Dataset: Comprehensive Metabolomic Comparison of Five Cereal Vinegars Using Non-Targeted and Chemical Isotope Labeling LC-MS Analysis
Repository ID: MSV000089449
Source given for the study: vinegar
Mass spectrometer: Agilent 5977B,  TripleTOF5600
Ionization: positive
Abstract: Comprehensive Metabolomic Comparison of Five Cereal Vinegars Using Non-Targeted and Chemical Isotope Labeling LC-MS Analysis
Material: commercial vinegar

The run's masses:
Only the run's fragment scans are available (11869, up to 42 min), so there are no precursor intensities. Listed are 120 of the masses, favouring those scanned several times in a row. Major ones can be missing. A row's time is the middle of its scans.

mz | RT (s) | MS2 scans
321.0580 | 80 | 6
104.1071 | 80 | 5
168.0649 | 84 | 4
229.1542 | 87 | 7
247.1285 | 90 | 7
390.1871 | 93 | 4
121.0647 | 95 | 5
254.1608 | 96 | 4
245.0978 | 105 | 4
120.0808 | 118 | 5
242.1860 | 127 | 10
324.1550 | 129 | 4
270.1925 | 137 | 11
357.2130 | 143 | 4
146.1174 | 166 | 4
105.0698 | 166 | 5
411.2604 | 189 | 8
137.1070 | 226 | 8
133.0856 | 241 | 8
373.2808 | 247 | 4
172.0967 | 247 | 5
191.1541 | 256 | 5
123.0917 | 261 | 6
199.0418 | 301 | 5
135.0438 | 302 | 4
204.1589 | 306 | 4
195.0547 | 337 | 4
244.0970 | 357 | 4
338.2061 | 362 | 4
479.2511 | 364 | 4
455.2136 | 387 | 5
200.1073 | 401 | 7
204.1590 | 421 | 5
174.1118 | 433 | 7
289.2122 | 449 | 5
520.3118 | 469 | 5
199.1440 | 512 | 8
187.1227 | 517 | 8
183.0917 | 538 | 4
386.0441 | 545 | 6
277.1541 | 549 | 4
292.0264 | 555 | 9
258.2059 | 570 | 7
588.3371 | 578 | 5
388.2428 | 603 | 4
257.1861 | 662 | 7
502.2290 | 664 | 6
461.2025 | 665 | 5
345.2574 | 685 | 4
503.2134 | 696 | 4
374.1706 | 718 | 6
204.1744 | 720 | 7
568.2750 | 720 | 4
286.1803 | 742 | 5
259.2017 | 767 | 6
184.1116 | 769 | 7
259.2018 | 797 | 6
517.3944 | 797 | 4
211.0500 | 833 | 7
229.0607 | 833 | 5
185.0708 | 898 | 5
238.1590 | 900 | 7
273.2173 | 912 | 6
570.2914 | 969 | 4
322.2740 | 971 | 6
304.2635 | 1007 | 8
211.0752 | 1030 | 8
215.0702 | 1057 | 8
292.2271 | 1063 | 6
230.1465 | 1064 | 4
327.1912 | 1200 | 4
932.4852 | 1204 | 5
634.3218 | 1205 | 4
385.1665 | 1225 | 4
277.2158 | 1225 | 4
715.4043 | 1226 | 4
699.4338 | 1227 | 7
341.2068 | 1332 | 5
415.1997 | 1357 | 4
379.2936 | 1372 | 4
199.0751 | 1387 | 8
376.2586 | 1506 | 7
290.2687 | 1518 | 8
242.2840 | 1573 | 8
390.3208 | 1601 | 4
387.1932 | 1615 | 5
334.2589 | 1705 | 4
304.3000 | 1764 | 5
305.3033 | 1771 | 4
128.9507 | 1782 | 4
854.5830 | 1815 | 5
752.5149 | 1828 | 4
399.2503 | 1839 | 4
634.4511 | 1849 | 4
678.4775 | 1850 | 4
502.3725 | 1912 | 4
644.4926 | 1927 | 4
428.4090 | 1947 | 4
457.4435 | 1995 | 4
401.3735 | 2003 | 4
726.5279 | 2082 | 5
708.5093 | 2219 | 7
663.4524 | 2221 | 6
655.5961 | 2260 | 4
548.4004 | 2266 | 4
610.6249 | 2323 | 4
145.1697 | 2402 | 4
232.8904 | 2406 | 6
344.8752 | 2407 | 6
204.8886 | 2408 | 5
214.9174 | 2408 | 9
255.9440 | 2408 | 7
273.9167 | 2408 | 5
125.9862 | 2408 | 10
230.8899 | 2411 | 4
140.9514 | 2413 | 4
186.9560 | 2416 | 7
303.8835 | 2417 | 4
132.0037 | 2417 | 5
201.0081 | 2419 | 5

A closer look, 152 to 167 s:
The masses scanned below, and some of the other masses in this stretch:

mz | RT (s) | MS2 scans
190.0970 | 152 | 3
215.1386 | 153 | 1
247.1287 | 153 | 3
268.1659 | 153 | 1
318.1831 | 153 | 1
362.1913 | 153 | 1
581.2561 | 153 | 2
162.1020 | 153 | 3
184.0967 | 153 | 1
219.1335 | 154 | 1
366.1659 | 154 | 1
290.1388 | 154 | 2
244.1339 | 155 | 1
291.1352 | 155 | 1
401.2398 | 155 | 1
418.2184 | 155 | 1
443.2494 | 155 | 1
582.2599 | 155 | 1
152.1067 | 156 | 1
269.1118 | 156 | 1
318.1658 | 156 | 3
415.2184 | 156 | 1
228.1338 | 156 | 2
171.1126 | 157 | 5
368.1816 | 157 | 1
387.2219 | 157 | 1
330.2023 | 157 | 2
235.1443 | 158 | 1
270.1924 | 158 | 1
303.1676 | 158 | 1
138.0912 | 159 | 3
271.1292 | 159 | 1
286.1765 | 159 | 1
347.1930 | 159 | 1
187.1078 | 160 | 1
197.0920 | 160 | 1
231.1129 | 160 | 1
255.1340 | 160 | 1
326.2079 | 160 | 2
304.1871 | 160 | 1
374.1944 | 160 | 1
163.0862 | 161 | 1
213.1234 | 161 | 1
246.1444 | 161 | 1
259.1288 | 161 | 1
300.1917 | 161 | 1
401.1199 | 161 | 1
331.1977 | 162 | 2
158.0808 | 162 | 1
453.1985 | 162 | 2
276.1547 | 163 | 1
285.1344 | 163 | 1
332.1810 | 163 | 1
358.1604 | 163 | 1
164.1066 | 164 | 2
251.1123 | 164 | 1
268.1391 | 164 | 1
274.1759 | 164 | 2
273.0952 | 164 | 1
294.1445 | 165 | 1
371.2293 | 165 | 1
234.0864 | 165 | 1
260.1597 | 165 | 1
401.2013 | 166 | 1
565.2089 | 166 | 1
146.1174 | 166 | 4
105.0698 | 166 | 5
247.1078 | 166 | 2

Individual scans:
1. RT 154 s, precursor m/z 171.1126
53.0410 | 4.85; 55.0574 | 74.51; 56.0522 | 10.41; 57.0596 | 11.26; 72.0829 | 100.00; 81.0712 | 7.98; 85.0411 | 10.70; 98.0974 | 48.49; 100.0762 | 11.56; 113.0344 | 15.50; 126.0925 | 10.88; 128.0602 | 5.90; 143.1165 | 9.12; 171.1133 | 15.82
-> Ion formula C8H15N2O2+; adduct and structure open. This scan alone may not settle the call. Some main peaks are unassigned, so the spectrum may be mixed.

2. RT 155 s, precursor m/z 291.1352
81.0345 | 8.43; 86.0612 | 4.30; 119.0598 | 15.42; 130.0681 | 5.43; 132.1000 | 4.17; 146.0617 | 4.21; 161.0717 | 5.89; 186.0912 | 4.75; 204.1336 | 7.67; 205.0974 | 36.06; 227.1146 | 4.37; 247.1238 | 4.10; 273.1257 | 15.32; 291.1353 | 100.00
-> Precursor loses H2O to 273.1257. Low-mass fragments fit 86.0612 C4H8NO+, 81.0345 C5H5O+. Ranked ion formulas (unconfirmed): C12H23N2O4S+ 0.31.

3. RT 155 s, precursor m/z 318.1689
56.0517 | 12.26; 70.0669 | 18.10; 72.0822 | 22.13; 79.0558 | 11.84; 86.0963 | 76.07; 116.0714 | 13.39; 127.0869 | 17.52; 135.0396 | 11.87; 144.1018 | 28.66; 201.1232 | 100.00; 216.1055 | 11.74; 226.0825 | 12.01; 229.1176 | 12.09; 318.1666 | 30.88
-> Ion formula probably C18H24NO4+.

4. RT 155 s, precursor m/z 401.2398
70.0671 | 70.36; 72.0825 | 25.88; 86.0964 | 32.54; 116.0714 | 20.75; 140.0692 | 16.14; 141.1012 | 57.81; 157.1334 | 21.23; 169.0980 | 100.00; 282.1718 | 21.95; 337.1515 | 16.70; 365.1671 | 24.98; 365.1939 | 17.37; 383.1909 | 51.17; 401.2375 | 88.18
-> Ion formula probably C18H33N4O6+.
Peak assignments: 401.2375: C18H33N4O6+ (precursor); 282.1718: C15H24NO4+; 169.0980: C8H13N2O2+; 157.1334: C8H17N2O+; 141.1012: C7H13N2O+; 116.0714: C5H10NO2+; 86.0964: C5H12N+

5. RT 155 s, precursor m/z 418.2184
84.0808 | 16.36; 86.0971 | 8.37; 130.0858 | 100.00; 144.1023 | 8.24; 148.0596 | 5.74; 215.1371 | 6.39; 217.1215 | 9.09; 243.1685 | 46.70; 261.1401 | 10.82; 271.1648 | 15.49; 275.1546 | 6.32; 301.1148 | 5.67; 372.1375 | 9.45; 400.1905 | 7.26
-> Low-mass fragments fit 86.0971 C5H12N+, 84.0808 C5H10N+. Often a marker: 84.0808 (lysine or pipecolate immonium); isomers are possible.

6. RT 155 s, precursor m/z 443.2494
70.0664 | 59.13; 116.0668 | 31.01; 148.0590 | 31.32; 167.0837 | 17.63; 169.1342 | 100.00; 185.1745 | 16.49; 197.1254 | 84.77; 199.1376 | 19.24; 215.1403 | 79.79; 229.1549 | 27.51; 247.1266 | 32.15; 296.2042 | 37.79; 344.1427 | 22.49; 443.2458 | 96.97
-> Low-mass fragments fit 70.0664 C4H8N+. Often a marker: 70.0664 (proline immonium); isomers are possible.

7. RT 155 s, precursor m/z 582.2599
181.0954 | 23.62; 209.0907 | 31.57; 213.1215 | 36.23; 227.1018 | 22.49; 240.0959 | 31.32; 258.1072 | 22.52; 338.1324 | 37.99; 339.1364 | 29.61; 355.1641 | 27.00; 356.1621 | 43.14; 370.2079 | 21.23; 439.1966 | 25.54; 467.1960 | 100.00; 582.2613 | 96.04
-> Ion C25H37N6O10+, likely [M+H]+ of C25H36N6O10; structure open. What was isolated is the M+1 isotope of that ion.

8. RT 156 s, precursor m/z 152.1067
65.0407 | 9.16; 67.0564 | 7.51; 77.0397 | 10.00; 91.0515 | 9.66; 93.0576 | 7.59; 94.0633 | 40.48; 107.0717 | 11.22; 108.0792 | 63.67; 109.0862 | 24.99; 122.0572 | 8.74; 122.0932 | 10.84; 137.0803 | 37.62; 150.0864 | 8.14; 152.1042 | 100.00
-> Low-mass fragments fit 77.0397 C6H5+.

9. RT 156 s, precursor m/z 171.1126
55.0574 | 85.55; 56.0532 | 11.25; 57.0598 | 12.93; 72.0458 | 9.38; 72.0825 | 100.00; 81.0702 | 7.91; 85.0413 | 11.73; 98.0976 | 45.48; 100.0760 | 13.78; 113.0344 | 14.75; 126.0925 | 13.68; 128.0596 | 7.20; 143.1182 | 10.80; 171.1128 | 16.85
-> Ion formula probably C8H15N2O2+. This ion alone may not settle the call. Some main peaks are unassigned, so the spectrum may be mixed.

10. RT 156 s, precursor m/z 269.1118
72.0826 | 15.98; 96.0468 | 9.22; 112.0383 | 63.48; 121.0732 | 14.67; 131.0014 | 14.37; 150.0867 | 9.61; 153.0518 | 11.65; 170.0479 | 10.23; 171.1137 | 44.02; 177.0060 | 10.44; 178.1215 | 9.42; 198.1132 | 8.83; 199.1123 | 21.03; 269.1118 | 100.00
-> Ion formula probably C10H18N2NaO5+. This ion alone may not settle the call.
Peak assignments: 269.1118: C10H18N2NaO5+ (precursor); 198.1132: C10H16NO3+ (loss of H2NNaO2); 178.1215: C9H17NNaO+ (loss of CHNO4); 171.1137: C8H15N2O2+ (loss of C2H3NaO3); 121.0732: C5H10N2Na+

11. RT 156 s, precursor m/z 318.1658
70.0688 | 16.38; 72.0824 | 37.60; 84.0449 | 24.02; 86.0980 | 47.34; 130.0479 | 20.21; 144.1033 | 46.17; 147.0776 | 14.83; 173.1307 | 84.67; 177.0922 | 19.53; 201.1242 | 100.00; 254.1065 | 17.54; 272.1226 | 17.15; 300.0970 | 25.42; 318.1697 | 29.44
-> Ion formula probably C13H24N3O6+.

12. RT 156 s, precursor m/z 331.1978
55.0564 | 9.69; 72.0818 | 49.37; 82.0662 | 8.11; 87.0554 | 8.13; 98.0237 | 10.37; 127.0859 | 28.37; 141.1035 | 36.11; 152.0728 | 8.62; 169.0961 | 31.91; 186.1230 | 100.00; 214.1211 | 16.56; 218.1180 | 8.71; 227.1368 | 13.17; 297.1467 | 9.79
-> [M+H]+ of C14H26N4O5; a weak lead is Asn-Val-Val, CC(C)C(NC(=O)C(NC(=O)C(N)CC(N)=O)C(C)C)C(=O)O or something close to it.
Peak assignments: 227.1368: C6H19N4O5+; 218.1180: C13H16NO2+; 186.1230: C8H16N3O2+; 169.0961: C8H13N2O2+; 141.1035: C7H13N2O+; 127.0859: C6H11N2O+; 98.0237: C4H4NO2+; 87.0554: C3H7N2O+; 82.0662: C5H8N+; 72.0818: C4H10N+

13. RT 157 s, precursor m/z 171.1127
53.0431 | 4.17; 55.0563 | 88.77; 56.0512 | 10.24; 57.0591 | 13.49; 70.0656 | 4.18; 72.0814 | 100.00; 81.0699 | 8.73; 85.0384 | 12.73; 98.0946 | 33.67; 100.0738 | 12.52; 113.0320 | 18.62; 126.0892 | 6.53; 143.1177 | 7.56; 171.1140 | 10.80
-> Ion formula probably C8H15N2O2+. This ion alone may not settle the call. Some main peaks are unassigned, so the spectrum may be mixed.

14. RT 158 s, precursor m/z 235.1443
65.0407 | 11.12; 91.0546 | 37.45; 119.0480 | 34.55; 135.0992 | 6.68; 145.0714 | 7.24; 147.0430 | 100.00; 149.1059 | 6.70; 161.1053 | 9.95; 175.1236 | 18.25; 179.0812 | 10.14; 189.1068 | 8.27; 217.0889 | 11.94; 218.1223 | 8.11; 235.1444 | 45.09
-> Ion C13H19N2O2+, likely [M+H]+ of C13H18N2O2; structure open.
Structure candidates for C13H18N2O2 [M+H]+, most likely first: 31% Coumaroyl putrescin, NCCCCNC(=O)C=Cc1ccc(O)cc1; 69% other
Peak assignments: 235.1444: C13H19N2O2+ (precursor); 179.0812: C9H11N2O2+ (loss of C4H8); 175.1236: C11H15N2+ (loss of C2H4O2); 147.0430: C9H7O2+ (loss of C4H12N2); 119.0480: C8H7O+; 91.0546: C7H7+

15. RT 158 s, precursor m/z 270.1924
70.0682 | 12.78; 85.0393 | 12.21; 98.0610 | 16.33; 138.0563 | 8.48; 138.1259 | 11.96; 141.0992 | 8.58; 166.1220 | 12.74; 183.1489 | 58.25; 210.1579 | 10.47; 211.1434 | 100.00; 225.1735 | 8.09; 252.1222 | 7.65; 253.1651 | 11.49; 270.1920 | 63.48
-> [M+H]+ of C12H23N5O2; a weak lead is cyclo(L-Leu-Arg), CC(C)CC1NC(=O)C(CCCNC(=N)N)NC1=O or something close to it.
Structure candidates for C12H23N5O2 [M+H]+, most likely first: 44% cyclo(L-Leu-Arg), CC(C)CC1NC(=O)C(CCCNC(=N)N)NC1=O; 7% CCC(C)C1NC(=O)C(CCCNC(=N)N)NC1=O (in silico); 49% other
Peak assignments: 270.1920: C12H24N5O2+ (precursor); 253.1651: C12H21N4O2+ (loss of NH3); 211.1434: C11H19N2O2+ (loss of CH5N3); 183.1489: C10H19N2O+ (loss of C2H5N3O); 166.1220: C10H16NO+; 138.0563: C7H8NO2+; 98.0610: C5H8NO+; 85.0393: C3H5N2O+

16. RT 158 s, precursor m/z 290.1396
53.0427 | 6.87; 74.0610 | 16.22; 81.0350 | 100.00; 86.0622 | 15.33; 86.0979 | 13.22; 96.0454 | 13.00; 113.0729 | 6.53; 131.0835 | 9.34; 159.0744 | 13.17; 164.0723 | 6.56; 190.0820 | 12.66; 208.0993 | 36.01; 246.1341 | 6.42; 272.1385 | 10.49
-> Ion formula probably C16H20NO4+.

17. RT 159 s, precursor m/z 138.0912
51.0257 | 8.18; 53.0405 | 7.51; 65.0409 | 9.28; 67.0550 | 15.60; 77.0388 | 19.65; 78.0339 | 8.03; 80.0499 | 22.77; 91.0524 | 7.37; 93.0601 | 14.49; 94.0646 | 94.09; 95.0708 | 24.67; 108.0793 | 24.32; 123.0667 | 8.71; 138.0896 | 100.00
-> Ranked ion formulas (unconfirmed): C8H12NO+ 0.54. If right, neutral C8H11NO, [M+H]+. Under C8H12NO+: fragments: 94.0646 C6H8N+, 80.0499 C5H6N+, 78.0339 C5H4N+, 77.0388 C6H5+, 67.0550 C5H7+. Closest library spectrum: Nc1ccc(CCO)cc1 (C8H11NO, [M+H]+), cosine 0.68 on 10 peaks; too weak to name it.

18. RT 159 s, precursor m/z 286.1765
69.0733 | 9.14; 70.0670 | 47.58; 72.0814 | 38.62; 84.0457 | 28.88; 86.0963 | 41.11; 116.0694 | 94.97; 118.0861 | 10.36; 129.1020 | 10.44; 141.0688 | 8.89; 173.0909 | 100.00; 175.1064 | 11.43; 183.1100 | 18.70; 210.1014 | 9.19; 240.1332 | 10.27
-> Ion C13H24N3O4+, likely [M+H]+ of C13H23N3O4; structure open.
Structure candidates for C13H23N3O4 [M+H]+, most likely first: 20% CC(C)CC(N)C(=O)NCC(=O)N1CCCC1C(=O)O; 17% Ile-Gly-Pro, CCC(C)C(N)C(=O)NCC(=O)N1CCCC1C(=O)O; 4% Leu-Pro-Gly, CC(C)CC(N)C(=O)N1CCCC1C(=O)NCC(=O)O; 59% other
Peak assignments: 240.1332: C11H18N3O3+ (loss of C2H6O); 173.0909: C7H13N2O3+; 141.0688: C11H9+; 129.1020: C6H13N2O+; 118.0861: C5H12NO2+; 86.0963: C5H12N+; 84.0457: C4H6NO+; 72.0814: C4H10N+

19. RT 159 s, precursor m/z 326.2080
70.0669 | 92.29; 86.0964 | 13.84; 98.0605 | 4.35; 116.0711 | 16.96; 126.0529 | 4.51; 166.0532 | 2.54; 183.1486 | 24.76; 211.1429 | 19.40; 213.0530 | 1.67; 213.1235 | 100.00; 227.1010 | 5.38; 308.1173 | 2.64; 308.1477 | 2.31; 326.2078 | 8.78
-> [M+H]+ of C16H27N3O4; a weak lead is Ile-Pro-Pro, CCC(C)C(N)C(=O)N1CCCC1C(=O)N1CCCC1C(=O)O or something close to it.
Peak assignments: 326.2078: C16H28N3O4+ (precursor); 227.1010: C10H15N2O4+ (loss of C6H13N); 213.1235: C10H17N2O3+; 211.1429: C11H19N2O2+; 183.1486: C10H19N2O+; 116.0711: C5H10NO2+; 98.0605: C5H8NO+; 86.0964: C5H12N+

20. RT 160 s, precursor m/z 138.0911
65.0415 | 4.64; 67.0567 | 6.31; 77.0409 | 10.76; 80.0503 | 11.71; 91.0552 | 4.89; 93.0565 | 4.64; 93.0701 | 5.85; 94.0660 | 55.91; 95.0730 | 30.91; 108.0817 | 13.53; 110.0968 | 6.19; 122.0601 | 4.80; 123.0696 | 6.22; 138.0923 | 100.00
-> Ion formula C8H12NO+; adduct and structure open.
Peak assignments: 138.0923: C8H12NO+ (precursor); 122.0601: C7H8NO+ (loss of CH4); 110.0968: C7H12N+ (loss of CO); 108.0817: C7H10N+ (loss of CH2O); 94.0660: C6H8N+ (loss of C2H4O); 93.0701: C7H9+ (loss of CH3NO); 91.0552: C7H7+ (loss of CH5NO); 80.0503: C5H6N+ (loss of C3H6O)

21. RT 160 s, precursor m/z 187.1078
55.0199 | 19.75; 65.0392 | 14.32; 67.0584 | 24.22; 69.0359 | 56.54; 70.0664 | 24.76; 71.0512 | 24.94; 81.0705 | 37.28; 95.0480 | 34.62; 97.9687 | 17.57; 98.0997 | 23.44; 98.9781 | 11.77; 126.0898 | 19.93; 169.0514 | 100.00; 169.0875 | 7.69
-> Ion formula C8H15N2O3+; adduct and structure open. Possibly formed in the source. Some main peaks are unassigned, so the spectrum may be mixed.

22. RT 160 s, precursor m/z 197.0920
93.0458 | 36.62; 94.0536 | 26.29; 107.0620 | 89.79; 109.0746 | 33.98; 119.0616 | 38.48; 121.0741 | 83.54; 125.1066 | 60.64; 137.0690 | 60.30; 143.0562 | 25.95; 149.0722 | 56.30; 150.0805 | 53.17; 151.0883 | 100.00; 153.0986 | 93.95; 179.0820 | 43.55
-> Ion formula probably C9H13N2O3+. This spectrum alone may not be enough to confirm it.

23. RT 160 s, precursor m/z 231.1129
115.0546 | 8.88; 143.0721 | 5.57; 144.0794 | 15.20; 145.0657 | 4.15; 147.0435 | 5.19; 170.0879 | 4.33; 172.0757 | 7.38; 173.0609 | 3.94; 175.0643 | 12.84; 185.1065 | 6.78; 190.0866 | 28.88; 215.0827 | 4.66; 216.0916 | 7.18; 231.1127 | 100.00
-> Ion formula C13H15N2O2+; adduct and structure open.
Peak assignments: 231.1127: C13H15N2O2+ (precursor); 215.0827: C12H11N2O2+ (loss of CH4); 190.0866: C11H12NO2+ (loss of C2H3N); 185.1065: C12H13N2+ (loss of CH2O2); 173.0609: C11H9O2+ (loss of C2H6N2); 172.0757: C11H10NO+ (loss of C2H5NO); 147.0435: C9H7O2+ (loss of C4H8N2); 145.0657: C10H9O+ (loss of C3H6N2O); 115.0546: C9H7+

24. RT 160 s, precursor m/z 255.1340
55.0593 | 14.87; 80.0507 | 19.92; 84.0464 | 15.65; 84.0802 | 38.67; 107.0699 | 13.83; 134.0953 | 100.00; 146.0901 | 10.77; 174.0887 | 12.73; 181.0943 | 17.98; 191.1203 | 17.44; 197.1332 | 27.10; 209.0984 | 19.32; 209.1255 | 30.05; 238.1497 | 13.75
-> Ion C12H19N2O4+, likely [M+H]+ of C12H18N2O4; structure open.
Peak assignments: 134.0953: C9H12N+; 107.0699: C4H11O3+; 84.0802: C5H10N+; 80.0507: C5H6N+

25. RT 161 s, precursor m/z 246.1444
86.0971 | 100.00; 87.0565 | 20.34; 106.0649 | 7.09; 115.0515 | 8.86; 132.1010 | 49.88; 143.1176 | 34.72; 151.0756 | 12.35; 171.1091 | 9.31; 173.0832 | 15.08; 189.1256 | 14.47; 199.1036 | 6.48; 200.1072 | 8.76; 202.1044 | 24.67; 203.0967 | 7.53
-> Ion C10H20N3O4+, likely [M+H]+ of C10H19N3O4; structure open. Likely class: Carboxylic acids and derivatives.
Structure candidates for C10H19N3O4 [M+H]+, most likely first: 26% Gly-Gly-Leu, CC(C)CC(NC(=O)CNC(=O)CN)C(=O)O; 7% Gly-Leu-Gly, CC(C)CC(NC(=O)CN)C(=O)NCC(=O)O; 5% Gly-Gly-Ile, CCC(C)C(NC(=O)CNC(=O)CN)C(=O)O; 62% other
Peak assignments: 151.0756: C9H11O2+; 143.1176: C7H15N2O+; 132.1010: C6H14NO2+; 115.0515: C4H7N2O2+; 106.0649: C7H8N+; 87.0565: C3H7N2O+; 86.0971: C5H12N+

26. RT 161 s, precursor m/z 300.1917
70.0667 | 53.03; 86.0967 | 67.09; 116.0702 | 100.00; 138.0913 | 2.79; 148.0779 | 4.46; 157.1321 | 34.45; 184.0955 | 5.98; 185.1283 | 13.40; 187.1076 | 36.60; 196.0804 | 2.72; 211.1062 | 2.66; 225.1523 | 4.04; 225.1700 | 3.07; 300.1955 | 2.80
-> Ion C14H26N3O4+, likely [M+H]+ of C14H25N3O4; structure open.
Structure candidates for C14H25N3O4 [M+H]+, most likely first: 11% Ala-Ile-Pro, CCC(C)C(NC(=O)C(C)N)C(=O)N1CCCC1C(=O)O; 9% Ala-Leu-Pro, CC(C)CC(NC(=O)C(C)N)C(=O)N1CCCC1C(=O)O; 80% other
Peak assignments: 300.1955: C14H26N3O4+ (precursor); 187.1076: C8H15N2O3+; 185.1283: C9H17N2O2+; 184.0955: C9H14NO3+; 116.0702: C5H10NO2+; 86.0967: C5H12N+

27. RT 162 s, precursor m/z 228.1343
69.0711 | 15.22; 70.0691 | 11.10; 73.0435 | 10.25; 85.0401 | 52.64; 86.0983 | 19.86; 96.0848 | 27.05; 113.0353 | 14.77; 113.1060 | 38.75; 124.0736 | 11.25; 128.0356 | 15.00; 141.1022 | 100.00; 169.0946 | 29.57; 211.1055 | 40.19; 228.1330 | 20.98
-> Low-mass fragments fit 85.0401 C3H5N2O+, 69.0711 C5H9+.

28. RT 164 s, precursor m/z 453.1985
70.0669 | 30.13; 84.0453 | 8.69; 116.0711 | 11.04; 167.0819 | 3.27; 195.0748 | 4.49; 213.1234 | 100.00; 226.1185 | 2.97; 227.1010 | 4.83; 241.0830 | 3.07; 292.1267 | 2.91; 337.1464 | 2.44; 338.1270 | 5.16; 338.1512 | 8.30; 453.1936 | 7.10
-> Ion formula C20H29N4O8+; adduct and structure open.
Structure candidates for C20H30N4O9 [M+H-H2O]+, most likely first: 21% NC(CCC(=O)O)C(=O)NC(CCC(=O)O)C(=O)N1CCCC1C(=O)N1CCCC1C(=O)O (in silico); 79% other
Peak assignments: 453.1936: C20H29N4O8+ (precursor); 338.1512: C19H20N3O3+; 227.1010: C10H15N2O4+; 213.1234: C10H17N2O3+; 116.0711: C5H10NO2+; 84.0453: C4H6NO+

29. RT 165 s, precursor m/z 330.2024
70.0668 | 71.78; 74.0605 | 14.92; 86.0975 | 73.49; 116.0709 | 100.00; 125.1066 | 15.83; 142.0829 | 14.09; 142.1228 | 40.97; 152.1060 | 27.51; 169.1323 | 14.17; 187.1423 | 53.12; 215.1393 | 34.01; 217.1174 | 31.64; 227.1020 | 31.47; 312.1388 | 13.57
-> [M+H]+ of C15H27N3O5; a weak lead is Ile-Thr-Pro, CCC(C)C(N)C(=O)NC(C(=O)N1CCCC1C(=O)O)C(C)O or something close to it. Likely class: Carboxylic acids and derivatives.
Structure candidates for C15H27N3O5 [M+H]+, most likely first: 15% Ile-Thr-Pro, CCC(C)C(N)C(=O)NC(C(=O)N1CCCC1C(=O)O)C(C)O; 6% Leu-Thr-Pro, CC(C)CC(N)C(=O)NC(C(=O)N1CCCC1C(=O)O)C(C)O; 79% other
Peak assignments: 227.1020: C10H15N2O4+; 217.1174: C9H17N2O4+; 215.1393: C10H19N2O3+; 152.1060: C9H14NO+; 142.1228: C8H16NO+; 125.1066: C7H13N2+; 116.0709: C5H10NO2+; 86.0975: C5H12N+; 74.0605: C3H8NO+

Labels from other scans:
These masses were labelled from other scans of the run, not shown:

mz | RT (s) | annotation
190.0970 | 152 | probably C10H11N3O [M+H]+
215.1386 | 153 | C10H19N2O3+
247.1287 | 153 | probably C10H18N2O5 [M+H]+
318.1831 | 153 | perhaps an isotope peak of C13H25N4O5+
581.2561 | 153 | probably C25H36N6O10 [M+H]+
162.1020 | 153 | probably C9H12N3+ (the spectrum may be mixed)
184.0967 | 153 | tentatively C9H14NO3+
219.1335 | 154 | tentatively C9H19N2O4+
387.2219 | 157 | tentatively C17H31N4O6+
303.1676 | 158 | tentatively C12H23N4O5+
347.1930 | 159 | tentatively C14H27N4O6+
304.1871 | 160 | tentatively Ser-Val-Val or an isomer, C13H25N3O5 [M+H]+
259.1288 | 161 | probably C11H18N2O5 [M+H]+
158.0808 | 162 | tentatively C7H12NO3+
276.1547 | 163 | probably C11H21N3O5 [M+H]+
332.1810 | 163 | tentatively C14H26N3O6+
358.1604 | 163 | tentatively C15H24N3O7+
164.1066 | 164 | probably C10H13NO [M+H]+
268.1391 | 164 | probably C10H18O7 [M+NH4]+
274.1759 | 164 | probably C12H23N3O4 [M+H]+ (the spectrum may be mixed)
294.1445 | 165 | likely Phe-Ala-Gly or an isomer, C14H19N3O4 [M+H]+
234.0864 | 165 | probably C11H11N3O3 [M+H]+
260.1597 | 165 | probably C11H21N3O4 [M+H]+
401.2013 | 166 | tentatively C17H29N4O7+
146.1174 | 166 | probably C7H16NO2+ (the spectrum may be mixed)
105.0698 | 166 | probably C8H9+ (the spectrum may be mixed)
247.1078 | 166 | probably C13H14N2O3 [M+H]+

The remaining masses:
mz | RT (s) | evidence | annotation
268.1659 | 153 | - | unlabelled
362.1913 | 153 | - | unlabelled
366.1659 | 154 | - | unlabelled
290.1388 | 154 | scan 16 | tentatively C16H20NO4+
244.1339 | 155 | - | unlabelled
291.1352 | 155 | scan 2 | unlabelled
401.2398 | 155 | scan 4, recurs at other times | tentatively C18H33N4O6+ (perhaps background, or a peak's tail)
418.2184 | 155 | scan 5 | unlabelled
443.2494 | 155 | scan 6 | unlabelled
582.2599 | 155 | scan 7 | perhaps an isotope peak of C25H37N6O10+
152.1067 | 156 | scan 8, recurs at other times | unlabelled (perhaps background, or a peak's tail)
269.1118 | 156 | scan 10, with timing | probably [M+Na]+ of the molecule that gives 247.1287 (C10H18N2O5)
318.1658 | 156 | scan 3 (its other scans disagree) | tentatively C18H24NO4+
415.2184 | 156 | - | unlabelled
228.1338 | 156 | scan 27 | unlabelled
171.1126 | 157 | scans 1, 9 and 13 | probably C8H15N2O2+ (the spectrum may be mixed)
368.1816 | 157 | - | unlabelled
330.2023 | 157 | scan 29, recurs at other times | tentatively Ile-Thr-Pro or an isomer, C15H27N3O5 [M+H]+ (perhaps background, or a peak's tail)
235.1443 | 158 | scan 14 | probably C13H18N2O2 [M+H]+
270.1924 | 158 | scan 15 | tentatively cyclo(L-Leu-Arg) or an isomer, C12H23N5O2 [M+H]+
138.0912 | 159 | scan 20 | C8H12NO+
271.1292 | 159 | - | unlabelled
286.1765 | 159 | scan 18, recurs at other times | probably C13H23N3O4 [M+H]+ (perhaps background, or a peak's tail)
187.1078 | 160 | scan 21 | probably C8H15N2O3+ (the spectrum may be mixed)
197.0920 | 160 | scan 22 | tentatively C9H13N2O3+
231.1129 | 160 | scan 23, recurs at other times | C13H15N2O2+ (perhaps background, or a peak's tail)
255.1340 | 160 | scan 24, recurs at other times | probably C12H18N2O4 [M+H]+ (perhaps background, or a peak's tail)
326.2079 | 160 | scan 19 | tentatively Ile-Pro-Pro or an isomer, C16H27N3O4 [M+H]+
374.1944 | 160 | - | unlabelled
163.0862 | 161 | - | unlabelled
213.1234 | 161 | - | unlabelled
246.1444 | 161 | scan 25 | probably C10H19N3O4 [M+H]+
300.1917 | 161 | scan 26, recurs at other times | probably C14H25N3O4 [M+H]+ (perhaps background, or a peak's tail)
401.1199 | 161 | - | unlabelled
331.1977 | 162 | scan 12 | tentatively Asn-Val-Val or an isomer, C14H26N4O5 [M+H]+
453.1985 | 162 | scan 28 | C20H29N4O8+
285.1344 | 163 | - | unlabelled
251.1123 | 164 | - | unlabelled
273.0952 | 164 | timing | probably [M+Na]+ of the molecule that gives 268.1391 (C10H18O7)
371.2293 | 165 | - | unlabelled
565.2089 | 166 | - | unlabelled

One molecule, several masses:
- At 153 s, 2 masses probably come from one molecule, C10H18N2O5: 247.1287 [M+H]+ and 269.1118 [M+Na]+.
- At 164 s, 2 masses probably come from one molecule, C10H18O7: 268.1391 [M+NH4]+ and 273.0952 [M+Na]+.